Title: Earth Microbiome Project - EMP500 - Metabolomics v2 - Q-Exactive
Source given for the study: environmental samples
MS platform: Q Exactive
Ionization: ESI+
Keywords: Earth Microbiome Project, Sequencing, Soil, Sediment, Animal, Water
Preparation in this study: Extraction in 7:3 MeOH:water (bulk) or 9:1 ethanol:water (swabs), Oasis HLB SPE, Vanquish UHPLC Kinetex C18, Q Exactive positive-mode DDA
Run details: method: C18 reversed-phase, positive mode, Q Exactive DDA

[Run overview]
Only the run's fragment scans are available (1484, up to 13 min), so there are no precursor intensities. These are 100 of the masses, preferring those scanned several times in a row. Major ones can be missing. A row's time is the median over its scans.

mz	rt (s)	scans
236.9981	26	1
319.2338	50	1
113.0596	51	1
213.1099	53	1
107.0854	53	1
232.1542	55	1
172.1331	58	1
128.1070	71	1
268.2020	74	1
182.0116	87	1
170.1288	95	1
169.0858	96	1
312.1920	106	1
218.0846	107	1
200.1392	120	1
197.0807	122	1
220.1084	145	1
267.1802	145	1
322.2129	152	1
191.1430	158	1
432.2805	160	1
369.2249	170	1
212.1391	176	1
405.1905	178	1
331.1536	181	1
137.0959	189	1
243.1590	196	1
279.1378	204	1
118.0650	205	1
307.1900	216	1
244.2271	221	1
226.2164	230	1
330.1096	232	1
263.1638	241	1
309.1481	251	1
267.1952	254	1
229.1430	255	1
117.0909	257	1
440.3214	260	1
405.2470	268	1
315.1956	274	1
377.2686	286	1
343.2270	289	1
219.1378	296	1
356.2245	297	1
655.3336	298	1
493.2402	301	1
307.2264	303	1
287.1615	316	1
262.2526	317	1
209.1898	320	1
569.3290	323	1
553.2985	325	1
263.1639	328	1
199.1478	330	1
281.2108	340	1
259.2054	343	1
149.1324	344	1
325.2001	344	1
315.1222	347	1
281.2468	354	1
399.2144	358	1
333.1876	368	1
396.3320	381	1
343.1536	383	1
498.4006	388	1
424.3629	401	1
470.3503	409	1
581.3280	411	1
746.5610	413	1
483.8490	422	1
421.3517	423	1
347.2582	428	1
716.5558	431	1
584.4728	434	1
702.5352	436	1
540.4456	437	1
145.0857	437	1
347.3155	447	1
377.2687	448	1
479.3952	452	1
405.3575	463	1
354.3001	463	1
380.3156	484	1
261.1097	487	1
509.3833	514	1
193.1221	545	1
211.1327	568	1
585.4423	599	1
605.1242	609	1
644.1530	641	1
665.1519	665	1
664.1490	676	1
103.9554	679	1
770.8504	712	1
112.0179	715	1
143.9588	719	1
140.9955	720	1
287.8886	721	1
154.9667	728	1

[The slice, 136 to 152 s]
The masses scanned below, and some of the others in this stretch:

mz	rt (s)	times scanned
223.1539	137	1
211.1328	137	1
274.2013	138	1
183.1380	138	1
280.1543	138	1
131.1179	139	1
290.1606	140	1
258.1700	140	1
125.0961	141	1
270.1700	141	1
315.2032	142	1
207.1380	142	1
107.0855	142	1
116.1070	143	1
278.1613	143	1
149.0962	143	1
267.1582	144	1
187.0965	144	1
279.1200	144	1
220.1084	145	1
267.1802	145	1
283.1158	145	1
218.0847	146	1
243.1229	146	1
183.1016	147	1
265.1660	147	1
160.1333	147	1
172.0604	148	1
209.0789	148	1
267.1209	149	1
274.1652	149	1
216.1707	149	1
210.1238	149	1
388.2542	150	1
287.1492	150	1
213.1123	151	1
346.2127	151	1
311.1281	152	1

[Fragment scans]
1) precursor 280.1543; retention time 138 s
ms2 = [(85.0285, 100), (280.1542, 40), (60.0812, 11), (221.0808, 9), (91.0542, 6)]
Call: Phenylacetyl-carnitine, C15H22NO4, [M]+, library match (level 2). SMILES c1(CC(=O)OC(CC(=O)O)C[N+](C)(C)C)ccccc1

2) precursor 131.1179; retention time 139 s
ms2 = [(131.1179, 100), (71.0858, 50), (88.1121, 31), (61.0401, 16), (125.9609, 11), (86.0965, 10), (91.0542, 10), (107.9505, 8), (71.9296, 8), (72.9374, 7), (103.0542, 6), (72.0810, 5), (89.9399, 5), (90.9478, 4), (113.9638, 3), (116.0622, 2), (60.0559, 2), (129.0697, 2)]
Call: Losses from the precursor: HNCO to 88.1121, CH3NO to 86.0965. Likely formula C6H14N2O ([M+H]+, ion C6H15N2O+). Class: Organic carbonic acids and derivatives.
Chance of each structure for C6H14N2O [M+H]+: pentylurea, CCCCCNC(N)=O, p=0.15 | 3-methylbutylurea, CC(C)CCNC(N)=O, p=0.04 | none of these, p=0.81

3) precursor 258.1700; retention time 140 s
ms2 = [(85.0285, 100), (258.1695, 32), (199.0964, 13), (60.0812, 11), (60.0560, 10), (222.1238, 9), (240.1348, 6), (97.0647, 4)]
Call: Fragments are those of a acylcarnitine. Mass fits CAR 6:1, C13H23NO4, as [M+H]+. The chain is known only by its carbons and double bonds.

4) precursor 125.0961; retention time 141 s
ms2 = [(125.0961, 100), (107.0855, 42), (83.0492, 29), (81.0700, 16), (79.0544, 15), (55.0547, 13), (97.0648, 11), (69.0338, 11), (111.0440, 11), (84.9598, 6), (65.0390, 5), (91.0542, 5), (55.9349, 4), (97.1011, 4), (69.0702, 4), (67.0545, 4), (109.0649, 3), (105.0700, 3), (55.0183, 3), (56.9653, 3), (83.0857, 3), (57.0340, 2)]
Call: Likely formula C8H12O ([M+H]+, ion C8H13O+).
Chance of each structure for C8H12O [M+H]+: 2,4-dimethylcyclohex-2-en-1-one, CC1=CC(C)CCC1=O, p=0.05 | 3,4-dimethylcyclohex-2-en-1-one, CC1=CC(=O)CCC1C, p=0.05 | 1-(5-methylcyclopenten-1-yl)ethanone, CC(=O)C1=CCCC1C, p=0.03 | 2,3-Dimethyl-2-cyclohexen-1-one, CC1=C(C)C(=O)CCC1, p=0.03 | none of these, p=0.84

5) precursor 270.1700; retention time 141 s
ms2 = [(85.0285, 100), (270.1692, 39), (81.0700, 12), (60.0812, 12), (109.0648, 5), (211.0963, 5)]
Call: acylcarnitine; CAR 7:2; C14H23NO4; [M+H]+.

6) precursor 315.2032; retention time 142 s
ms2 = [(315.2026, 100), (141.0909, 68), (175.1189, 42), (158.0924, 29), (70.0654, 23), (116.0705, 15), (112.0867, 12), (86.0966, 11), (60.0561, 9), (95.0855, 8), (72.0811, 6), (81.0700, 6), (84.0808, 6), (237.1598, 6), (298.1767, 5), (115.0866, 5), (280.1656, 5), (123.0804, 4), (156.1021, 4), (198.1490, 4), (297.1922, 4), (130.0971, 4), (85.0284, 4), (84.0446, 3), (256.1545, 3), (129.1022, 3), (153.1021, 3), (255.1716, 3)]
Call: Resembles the [M+H]+ spectrum of a known compound (CCCC=CC(=O)NC(CCCNC(=N)N)C(=O)O, m/z 271.1765); the precursor differs by +C2H4O. Likely C14H26N4O4, observed as [M+H]+. The scaffold is a hypothesis.

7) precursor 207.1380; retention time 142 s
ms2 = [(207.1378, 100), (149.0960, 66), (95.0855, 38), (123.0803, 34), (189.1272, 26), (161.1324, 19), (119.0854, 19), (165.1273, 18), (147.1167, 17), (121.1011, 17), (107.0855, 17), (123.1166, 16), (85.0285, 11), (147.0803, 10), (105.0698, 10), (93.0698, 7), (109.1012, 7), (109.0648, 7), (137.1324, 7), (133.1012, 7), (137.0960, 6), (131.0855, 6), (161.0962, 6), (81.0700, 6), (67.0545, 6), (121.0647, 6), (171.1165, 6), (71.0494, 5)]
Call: Composition C13H19O2+; not identified further.

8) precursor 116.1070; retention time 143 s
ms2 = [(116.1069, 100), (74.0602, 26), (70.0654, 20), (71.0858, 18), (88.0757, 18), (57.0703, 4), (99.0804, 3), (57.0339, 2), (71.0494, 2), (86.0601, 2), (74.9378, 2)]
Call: Composition C6H14NO+; not identified further. Class: Fatty Acyls.

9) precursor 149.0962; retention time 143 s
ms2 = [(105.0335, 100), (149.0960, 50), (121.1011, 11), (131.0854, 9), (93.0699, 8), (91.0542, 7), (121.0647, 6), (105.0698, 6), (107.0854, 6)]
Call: Composition C10H13O+; not identified further.

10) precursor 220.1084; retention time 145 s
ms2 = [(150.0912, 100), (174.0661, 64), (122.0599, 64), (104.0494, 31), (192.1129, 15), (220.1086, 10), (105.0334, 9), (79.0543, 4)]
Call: Losses from the precursor: CO to 192.1129, C2H6O to 174.0661. Low-mass fragments fit 150.0912 C9H12NO+, 122.0599 C7H8NO+, 104.0494 C7H6N+. Candidate ion formulas, none certain: C11H14N3O2+, score 0.83. The first would be C11H13N3O2 as [M+H]+.

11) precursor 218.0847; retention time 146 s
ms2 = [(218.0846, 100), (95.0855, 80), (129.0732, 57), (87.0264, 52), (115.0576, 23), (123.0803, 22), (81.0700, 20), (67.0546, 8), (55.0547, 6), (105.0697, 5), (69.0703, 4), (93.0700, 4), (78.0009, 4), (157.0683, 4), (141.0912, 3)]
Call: Composition C9H16NO3S+; not identified further.

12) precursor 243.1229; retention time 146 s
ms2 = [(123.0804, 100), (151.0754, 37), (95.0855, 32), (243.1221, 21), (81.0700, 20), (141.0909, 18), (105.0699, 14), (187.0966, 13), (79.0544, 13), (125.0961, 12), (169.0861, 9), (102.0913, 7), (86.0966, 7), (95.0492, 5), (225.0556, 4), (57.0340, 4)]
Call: Composition C12H19O5+; not identified further.

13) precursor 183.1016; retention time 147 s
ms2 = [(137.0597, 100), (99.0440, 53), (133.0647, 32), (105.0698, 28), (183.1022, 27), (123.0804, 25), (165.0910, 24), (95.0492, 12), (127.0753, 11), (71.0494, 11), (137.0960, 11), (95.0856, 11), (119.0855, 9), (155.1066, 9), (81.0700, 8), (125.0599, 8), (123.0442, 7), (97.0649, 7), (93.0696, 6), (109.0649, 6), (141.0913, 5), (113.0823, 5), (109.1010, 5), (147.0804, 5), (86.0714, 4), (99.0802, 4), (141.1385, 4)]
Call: Composition C10H15O3+; not identified further.

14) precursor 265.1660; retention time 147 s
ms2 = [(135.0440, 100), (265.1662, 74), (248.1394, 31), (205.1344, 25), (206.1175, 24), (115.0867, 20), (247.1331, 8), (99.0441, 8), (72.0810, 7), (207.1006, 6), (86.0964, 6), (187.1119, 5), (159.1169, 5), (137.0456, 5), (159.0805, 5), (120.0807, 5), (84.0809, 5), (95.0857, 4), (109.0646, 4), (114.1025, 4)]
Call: Likely formula C13H20N4O2 ([M+H]+, ion C13H21N4O2+). Class: Benzene and substituted derivatives.

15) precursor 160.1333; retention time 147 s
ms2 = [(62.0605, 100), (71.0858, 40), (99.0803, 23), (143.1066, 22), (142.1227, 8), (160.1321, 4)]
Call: Composition C8H18NO2+; not identified further. Class: Organonitrogen compounds.

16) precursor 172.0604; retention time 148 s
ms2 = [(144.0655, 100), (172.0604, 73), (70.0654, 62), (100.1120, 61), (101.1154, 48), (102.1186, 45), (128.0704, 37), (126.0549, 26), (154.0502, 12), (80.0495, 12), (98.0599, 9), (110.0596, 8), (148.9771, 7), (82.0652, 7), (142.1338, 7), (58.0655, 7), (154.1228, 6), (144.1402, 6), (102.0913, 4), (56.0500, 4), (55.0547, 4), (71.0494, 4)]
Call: Composition C7H10NO4+; not identified further.

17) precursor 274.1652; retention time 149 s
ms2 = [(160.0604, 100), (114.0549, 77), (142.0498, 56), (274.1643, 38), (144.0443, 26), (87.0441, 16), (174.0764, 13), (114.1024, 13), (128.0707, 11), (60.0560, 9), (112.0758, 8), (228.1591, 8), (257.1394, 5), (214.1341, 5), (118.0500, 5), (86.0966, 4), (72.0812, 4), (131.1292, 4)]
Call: Likely formula C13H23NO5 ([M+H]+, ion C13H24NO5+). Class: Carboxylic acids and derivatives.
Chance of each structure for C13H23NO5 [M+H]+: CCCCCC(=O)CC(NCCCC(=O)O)C(=O)O (in silico), p=0.21 | none of these, p=0.79

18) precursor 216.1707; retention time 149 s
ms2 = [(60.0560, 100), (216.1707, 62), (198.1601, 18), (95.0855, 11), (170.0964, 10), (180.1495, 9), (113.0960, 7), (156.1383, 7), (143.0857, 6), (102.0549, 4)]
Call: Best ion formula, uncertain: C10H22N3O2+.

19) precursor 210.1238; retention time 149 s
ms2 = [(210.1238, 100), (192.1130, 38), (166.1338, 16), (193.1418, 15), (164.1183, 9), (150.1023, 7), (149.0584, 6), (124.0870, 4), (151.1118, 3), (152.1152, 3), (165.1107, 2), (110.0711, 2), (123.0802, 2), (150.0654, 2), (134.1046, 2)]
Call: Composition C10H16N3O2+; not identified further.

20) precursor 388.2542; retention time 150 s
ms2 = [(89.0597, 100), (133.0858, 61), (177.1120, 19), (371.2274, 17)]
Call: Octaethylene glycol, OCCOCCOCCOCCOCCOCCOCCOCCO; C16H34O9, [M+NH4]+. No standard was run. Class: Organooxygen compounds.
Chance of each structure for C16H34O9 [M+NH4]+: Octaethylene glycol, OCCOCCOCCOCCOCCOCCOCCOCCO, p=0.91 | none of these, p=0.09

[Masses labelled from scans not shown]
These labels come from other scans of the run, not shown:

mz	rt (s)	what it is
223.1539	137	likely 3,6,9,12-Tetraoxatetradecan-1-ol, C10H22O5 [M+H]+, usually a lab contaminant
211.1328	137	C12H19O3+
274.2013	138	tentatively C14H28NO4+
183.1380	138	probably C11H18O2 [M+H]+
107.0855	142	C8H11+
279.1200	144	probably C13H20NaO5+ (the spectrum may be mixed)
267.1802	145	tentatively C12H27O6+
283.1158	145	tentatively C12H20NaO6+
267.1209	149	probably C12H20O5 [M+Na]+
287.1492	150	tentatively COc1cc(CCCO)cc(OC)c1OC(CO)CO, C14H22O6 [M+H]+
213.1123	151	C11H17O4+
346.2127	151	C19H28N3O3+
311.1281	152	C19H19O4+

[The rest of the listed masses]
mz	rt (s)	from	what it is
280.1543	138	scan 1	putatively Phenylacetyl-carnitine, C15H22NO4 [M]+
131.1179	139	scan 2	probably C6H14N2O [M+H]+
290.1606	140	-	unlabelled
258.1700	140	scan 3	CAR 6:1, C13H23NO4 [M+H]+
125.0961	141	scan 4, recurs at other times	probably C8H12O [M+H]+ (perhaps background, or a peak's tail)
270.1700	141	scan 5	CAR 7:2, C14H23NO4 [M+H]+
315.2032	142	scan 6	probably C14H26N4O4 [M+H]+
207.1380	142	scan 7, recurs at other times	C13H19O2+ (perhaps background, or a peak's tail)
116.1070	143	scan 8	C6H14NO+
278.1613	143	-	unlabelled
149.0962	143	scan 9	C10H13O+
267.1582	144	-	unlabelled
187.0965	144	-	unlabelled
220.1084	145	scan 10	unlabelled
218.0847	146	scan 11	C9H16NO3S+
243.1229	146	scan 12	C12H19O5+
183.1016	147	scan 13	C10H15O3+
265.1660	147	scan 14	probably C13H20N4O2 [M+H]+
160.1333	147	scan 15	C8H18NO2+
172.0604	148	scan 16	C7H10NO4+
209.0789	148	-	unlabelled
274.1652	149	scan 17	probably C13H23NO5 [M+H]+
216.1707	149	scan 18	tentatively C10H22N3O2+
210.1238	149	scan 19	C10H16N3O2+
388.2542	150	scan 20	Octaethylene glycol, C16H34O9 [M+NH4]+, usually a lab contaminant